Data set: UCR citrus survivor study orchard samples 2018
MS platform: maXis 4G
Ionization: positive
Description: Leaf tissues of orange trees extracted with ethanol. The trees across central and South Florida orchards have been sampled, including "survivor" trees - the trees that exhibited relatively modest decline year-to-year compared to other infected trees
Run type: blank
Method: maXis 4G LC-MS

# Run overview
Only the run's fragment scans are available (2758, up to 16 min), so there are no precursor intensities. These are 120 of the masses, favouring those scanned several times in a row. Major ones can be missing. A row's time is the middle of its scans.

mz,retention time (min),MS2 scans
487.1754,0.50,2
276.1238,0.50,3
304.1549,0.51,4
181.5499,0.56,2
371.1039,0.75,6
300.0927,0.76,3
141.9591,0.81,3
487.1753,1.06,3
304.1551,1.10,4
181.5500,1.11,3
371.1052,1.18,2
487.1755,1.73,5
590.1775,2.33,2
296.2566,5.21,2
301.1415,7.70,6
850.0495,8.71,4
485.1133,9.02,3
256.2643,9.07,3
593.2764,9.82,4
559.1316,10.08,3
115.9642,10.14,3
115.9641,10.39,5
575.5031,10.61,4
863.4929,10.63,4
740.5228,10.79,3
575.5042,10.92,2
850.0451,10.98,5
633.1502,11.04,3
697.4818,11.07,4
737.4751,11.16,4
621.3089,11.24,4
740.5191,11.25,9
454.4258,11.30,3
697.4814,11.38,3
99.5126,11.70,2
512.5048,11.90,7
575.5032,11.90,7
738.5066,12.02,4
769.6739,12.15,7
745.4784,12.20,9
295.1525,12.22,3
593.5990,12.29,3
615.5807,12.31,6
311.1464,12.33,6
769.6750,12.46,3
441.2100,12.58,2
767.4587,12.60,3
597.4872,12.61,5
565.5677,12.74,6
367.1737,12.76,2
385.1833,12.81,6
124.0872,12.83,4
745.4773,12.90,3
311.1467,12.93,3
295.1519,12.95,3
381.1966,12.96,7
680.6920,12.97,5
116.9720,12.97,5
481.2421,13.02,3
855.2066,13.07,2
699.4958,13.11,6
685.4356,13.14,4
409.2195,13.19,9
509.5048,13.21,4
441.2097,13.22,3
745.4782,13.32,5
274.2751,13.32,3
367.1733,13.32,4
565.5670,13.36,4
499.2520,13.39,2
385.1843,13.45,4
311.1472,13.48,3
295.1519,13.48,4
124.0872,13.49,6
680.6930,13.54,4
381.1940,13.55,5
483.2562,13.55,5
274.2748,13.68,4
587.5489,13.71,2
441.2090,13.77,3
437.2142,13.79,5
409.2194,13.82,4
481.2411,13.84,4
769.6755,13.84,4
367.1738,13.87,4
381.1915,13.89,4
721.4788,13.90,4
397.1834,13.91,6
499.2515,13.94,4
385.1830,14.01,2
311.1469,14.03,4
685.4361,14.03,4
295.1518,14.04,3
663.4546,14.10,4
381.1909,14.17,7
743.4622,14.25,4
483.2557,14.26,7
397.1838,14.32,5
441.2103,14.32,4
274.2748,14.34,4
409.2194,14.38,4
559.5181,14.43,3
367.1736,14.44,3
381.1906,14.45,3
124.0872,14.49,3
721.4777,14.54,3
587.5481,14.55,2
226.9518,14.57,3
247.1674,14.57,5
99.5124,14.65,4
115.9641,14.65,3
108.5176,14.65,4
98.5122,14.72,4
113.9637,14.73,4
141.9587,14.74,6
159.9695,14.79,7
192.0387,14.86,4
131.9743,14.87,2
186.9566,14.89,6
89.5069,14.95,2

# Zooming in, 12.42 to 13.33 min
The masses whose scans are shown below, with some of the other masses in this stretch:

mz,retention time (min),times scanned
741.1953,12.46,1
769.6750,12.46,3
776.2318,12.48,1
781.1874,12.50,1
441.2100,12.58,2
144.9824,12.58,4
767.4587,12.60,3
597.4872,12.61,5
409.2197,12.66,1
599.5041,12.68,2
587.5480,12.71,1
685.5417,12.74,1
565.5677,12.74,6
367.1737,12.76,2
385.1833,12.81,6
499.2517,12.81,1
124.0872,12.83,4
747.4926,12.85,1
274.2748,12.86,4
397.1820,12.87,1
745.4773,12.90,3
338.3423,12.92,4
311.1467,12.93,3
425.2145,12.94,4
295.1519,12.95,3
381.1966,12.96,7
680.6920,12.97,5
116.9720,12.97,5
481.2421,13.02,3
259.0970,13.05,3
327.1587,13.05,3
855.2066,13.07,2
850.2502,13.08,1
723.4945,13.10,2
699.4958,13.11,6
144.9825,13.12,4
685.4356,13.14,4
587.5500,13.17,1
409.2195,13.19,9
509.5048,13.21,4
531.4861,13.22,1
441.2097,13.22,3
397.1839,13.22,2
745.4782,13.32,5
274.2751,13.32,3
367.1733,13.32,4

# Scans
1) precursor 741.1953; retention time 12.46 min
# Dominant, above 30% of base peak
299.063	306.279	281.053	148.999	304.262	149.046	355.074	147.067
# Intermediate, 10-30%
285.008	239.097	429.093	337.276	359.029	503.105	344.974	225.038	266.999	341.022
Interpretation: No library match. Formula: undetermined.

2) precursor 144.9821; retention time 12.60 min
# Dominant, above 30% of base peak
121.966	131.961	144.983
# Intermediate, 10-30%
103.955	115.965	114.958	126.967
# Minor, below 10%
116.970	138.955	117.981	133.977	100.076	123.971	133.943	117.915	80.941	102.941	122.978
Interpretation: Reads as inorganic or metal-containing ion. Confidence 0.80.

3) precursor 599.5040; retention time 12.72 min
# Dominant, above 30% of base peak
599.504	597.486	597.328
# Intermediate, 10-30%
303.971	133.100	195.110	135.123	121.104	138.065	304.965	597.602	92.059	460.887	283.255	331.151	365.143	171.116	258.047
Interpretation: Ion formula probably C39H67O4+. Some main peaks are unassigned, so the spectrum may be mixed.

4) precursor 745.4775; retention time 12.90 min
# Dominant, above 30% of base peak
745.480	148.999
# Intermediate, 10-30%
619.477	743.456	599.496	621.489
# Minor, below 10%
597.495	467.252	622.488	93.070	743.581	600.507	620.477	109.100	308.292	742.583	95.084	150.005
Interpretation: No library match. Tentative formulas, best first: C38H70N2O10P+ 0.09. Low-mass fragments fit 109.100 C8H13+, 93.070 C7H9+.

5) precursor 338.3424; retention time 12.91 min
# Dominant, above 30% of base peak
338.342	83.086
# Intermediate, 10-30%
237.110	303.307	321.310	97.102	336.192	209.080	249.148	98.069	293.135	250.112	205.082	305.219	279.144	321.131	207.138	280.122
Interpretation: Assigned product ions: 97.102 C7H13+, 83.086 C6H11+. Ion formula probably C22H44NO+.

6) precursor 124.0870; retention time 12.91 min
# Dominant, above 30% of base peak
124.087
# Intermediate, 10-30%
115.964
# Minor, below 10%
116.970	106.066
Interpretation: C6H10N3+; most likely C6H9N3 as [M+H]+. No structure assigned.

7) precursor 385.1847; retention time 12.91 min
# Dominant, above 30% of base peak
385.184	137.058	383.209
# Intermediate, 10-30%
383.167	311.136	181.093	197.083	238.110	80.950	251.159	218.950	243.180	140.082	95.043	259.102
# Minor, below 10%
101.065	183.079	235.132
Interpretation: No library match. Formula: undetermined. Low-mass fragments fit 140.082 C6H10N3O+.

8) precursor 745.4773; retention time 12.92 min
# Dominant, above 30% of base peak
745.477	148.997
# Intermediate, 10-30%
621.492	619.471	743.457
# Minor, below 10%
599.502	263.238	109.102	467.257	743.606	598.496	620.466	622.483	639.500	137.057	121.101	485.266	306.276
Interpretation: C41H71NaO8P+; most likely C41H71O8P as [M+Na]+. No structure assigned. This ion alone may not settle the call. Confidence 0.83.

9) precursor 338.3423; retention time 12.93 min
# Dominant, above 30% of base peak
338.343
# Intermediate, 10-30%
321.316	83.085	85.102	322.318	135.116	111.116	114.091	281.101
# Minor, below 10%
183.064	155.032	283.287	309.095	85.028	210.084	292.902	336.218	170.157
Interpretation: Assigned ions: 321.316 C22H41O+, 83.085 C6H11+. Ion formula probably C22H44NO+.

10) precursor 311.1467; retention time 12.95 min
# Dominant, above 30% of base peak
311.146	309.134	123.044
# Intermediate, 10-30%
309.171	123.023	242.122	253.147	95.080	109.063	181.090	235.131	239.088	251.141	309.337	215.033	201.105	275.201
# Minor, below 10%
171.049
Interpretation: Ion formula probably C14H24NaO6+. This scan alone may not settle the call.

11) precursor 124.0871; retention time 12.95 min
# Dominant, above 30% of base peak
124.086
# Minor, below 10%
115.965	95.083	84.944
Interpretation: Ion formula probably C6H10N3+. This scan alone may not settle the call.

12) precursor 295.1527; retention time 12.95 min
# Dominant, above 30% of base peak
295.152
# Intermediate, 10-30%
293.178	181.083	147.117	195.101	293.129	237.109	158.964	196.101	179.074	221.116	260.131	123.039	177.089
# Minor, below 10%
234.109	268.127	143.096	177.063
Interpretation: Ion formula probably C14H24NaO5+. This scan alone may not settle the call.

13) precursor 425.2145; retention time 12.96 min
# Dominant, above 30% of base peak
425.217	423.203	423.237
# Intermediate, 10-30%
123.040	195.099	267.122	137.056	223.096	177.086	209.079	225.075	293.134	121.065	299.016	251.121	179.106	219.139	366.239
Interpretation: Ion formula probably C20H34NaO8+. This scan alone may not settle the call.

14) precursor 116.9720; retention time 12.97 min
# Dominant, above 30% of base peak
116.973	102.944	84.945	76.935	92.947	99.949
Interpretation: Reads as inorganic or metal-containing ion. Confidence 0.65.

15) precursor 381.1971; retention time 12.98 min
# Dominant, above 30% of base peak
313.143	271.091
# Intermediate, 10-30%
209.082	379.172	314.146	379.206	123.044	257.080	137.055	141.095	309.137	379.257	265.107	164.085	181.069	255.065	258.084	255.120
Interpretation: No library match. Formula: undetermined. Low-mass fragments fit 123.044 C7H7O2+.

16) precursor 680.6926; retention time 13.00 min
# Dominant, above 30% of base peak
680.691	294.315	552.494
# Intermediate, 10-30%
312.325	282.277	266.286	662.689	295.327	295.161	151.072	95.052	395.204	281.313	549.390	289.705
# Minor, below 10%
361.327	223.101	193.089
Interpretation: Tentatively the lipid Cer 44:0;O2 (C44H89NO3, [M+H]+).

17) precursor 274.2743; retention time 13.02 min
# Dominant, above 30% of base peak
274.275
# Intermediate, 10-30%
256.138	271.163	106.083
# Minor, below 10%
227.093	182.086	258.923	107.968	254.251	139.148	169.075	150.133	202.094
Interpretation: Ion formula probably C16H36NO2+.

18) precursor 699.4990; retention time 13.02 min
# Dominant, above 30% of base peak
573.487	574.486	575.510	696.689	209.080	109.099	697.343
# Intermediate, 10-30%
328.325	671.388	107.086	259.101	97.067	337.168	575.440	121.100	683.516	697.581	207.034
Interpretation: Composition C39H72O8P+; not identified further. This scan alone may not settle the call.

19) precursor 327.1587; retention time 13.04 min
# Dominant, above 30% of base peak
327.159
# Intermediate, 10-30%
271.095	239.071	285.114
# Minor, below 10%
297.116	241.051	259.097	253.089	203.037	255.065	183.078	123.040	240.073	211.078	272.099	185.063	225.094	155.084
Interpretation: Composition C20H23O4+; not identified further. This scan alone may not settle the call.

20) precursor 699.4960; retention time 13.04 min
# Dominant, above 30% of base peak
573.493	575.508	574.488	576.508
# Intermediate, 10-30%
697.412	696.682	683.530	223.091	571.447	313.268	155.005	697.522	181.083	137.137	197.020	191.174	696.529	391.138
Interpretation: Fragment formulas: 571.447 C33H64O5P+, 197.020 C5H10O6P+. Composition C39H72O8P+; not identified further.

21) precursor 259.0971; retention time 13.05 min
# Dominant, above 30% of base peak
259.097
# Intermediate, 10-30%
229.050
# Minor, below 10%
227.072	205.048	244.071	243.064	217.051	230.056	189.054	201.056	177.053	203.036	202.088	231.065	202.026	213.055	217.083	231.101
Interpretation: Fragments: 229.050 C13H9O4+, 205.048 C11H9O4+. C15H15O4+; most likely C15H14O4 as [M+H]+. No structure assigned. Confidence 0.89.
Structure candidates for C15H14O4 [M+H]+, most likely first:
  Xanthoxyletin, COc1c2c(cc3oc(=O)ccc13)OC(C)(C)C=C2: 24%
  5-Methoxyseselin, COc1cc2c(c3oc(=O)ccc13)C=CC(C)(C)O2: 7%
  other: 69%

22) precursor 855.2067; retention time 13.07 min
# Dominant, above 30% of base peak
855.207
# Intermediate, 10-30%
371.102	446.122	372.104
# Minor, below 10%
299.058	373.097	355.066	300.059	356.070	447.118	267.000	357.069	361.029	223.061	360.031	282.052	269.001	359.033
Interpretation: Reads as siloxane background ion. This scan alone may not settle the call. Confidence 0.93.

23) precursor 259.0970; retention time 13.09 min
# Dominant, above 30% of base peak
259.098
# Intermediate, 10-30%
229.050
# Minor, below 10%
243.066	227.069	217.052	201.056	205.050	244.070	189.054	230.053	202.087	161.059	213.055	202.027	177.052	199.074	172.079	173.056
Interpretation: Composition C15H15O4+; not identified further. This scan alone may not settle the call. Confidence 0.98.
Structure candidates for C15H14O4 [M+H]+, most likely first:
  4-methoxy-8,8-dimethylpyrano[2,3-f]chromen-2-one, COc1cc(=O)oc2c3c(ccc12)OC(C)(C)C=C3: 7%
  Xanthoxyletin, COc1c2c(cc3oc(=O)ccc13)OC(C)(C)C=C2: 5%
  5-Methoxyseselin, COc1cc2c(c3oc(=O)ccc13)C=CC(C)(C)O2: 5%
  Alloxanthoxyletin, COc1cc2oc(=O)ccc2c2c1C=CC(C)(C)O2: 5%
  other: 78%

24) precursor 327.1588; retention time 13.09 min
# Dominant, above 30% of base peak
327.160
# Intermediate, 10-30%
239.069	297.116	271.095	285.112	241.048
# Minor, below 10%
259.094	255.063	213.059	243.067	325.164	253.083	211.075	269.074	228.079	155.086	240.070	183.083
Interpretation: Ion formula probably C20H23O4+. This scan alone may not settle the call.

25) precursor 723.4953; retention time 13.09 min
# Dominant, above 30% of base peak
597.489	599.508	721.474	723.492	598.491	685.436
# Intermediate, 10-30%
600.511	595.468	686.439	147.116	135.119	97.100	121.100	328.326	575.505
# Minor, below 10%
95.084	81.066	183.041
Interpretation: Ion formula probably C41H72O8P+. This scan alone may not settle the call.

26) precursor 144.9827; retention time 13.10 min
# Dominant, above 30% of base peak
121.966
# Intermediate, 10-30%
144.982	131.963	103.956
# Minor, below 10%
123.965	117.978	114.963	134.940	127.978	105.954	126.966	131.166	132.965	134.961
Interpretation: Reads as inorganic or metal-containing ion. Confidence 0.80.

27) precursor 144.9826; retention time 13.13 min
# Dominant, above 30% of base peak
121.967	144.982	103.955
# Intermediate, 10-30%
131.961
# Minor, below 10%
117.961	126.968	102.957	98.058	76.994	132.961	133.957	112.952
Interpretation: Reads as iron adduct ion (FeC3H7NO2+). Confidence 0.95.

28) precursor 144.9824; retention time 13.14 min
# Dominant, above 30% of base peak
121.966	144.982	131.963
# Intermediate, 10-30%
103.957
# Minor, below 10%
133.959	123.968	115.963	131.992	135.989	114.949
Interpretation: Reads as inorganic or metal-containing ion. Confidence 0.80.

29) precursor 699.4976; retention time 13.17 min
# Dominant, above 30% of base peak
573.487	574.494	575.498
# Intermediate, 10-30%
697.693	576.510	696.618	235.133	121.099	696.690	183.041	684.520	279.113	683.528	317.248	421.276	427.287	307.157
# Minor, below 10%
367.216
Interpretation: C39H72O8P+; most likely C39H71O8P as [M+H]+. No structure assigned. Confidence 0.74. Class: Glycerophospholipids.
Structure candidates for C39H71O8P [M+H]+, most likely first:
  CCCC=CCCCCCCCC(=O)OCC(COP(=O)(O)OCC)OC(=O)CCCCCCCCCC=CCC=CCCCCCC: 10%
  CCC=CCC=CCC=CCCCCCCCCCC(=O)OC(COC(=O)CCCCCCCCCCCCC)COP(=O)(O)OCC: 9%
  CCCCC=CCC=CCCCCCCCC(=O)OC(COC(=O)CCCCCCCC=CCCCCCCC)COP(=O)(O)OCC: 7%
  CCCCC=CCCCCCCCC(=O)OCC(COP(=O)(O)OCC)OC(=O)CCCCCCCCCC=CCC=CCCCCC: 6%
  CCC=CCC=CCC=CCCCCCCCC(=O)OC(COC(=O)CCCCCCCCCCCCCCC)COP(=O)(O)OCC: 6%
  other: 62%

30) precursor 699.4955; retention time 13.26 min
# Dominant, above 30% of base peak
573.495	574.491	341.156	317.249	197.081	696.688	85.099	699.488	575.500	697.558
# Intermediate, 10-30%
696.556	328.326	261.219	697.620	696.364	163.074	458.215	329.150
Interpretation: Composition C39H72O8P+; not identified further. This scan alone may not settle the call.

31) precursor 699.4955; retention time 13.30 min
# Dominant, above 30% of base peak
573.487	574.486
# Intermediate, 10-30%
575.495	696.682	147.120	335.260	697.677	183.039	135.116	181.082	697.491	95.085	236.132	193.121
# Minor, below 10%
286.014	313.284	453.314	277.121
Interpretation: C39H72O8P+; most likely C39H71O8P as [M+H]+. No structure assigned. Confidence 0.74. Class: Glycerophospholipids.
Structure candidates for C39H71O8P [M+H]+, most likely first:
  CCCCC=CCC=CCCCCCCCC(=O)OC(COC(=O)CCCCCCCC=CCCCCCCC)COP(=O)(O)OCC: 7%
  CCCCC=CCCCCCCCC(=O)OCC(COP(=O)(O)OCC)OC(=O)CCCCCCCCCC=CCC=CCCCCC: 7%
  CCCC=CCCCCCCCC(=O)OCC(COP(=O)(O)OCC)OC(=O)CCCCCCCCCC=CCC=CCCCCCC: 7%
  CCC=CCC=CCC=CCCCCCCCC(=O)OC(COC(=O)CCCCCCCCCCCCCCC)COP(=O)(O)OCC: 6%
  CCCCCC=CCCCCCCCC(=O)OCC(COP(=O)(O)OCC)OC(=O)CCCCCCCC=CCC=CCCCCCC: 4%
  other: 69%

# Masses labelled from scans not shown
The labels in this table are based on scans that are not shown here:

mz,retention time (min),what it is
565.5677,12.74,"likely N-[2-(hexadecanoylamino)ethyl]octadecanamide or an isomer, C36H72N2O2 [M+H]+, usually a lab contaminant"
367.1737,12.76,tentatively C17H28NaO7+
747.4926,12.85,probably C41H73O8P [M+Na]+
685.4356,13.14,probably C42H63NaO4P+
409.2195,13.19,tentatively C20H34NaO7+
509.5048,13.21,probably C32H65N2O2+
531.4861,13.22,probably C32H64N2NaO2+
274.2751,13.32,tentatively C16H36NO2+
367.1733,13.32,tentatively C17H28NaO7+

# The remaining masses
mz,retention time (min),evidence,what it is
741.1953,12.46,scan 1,unknown
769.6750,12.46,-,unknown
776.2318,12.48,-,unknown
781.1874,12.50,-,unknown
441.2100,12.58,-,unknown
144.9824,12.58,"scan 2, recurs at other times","probably an inorganic or metal-containing ion (perhaps background, or a peak's tail)"
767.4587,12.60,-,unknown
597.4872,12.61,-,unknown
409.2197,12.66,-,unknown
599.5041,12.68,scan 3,tentatively C39H67O4+ (the spectrum may be mixed)
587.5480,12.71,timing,"probably [M+Na]+ of the molecule that gives 565.5677 (likely N-[2-(hexadecanoylamino)ethyl]octadecanamide or an isomer), usually a lab contaminant"
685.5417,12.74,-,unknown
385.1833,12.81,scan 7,unknown
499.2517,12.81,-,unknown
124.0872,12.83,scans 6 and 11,probably C6H9N3 [M+H]+
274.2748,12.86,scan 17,tentatively C16H36NO2+
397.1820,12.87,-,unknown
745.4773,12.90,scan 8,probably C41H71O8P [M+Na]+
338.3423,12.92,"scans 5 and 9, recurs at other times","tentatively C22H44NO+ (perhaps background, or a peak's tail)"
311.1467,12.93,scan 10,tentatively C14H24NaO6+
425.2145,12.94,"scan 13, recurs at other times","tentatively C20H34NaO8+ (perhaps background, or a peak's tail)"
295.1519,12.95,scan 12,tentatively C14H24NaO5+
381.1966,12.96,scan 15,unknown
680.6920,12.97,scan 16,"tentatively Cer 44:0;O2, C44H89NO3 [M+H]+"
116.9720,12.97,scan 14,probably an inorganic or metal-containing ion
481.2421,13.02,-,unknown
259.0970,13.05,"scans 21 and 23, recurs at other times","probably C15H14O4 [M+H]+ (perhaps background, or a peak's tail)"
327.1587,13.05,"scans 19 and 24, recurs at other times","probably C20H23O4+ (perhaps background, or a peak's tail)"
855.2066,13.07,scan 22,probably a siloxane background ion
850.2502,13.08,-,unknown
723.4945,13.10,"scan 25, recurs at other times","tentatively C41H72O8P+ (perhaps background, or a peak's tail)"
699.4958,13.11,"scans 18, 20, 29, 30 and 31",probably C39H71O8P [M+H]+
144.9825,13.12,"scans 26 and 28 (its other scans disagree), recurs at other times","probably an inorganic or metal-containing ion (perhaps background, or a peak's tail)"
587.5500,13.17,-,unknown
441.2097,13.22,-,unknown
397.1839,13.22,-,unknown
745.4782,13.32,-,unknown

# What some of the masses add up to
- At 12.74 min, 2 masses probably come from one molecule, likely N-[2-(hexadecanoylamino)ethyl]octadecanamide or an isomer (C36H72N2O2), usually a lab contaminant: 565.5677 [M+H]+ and 587.5480 [M+Na]+.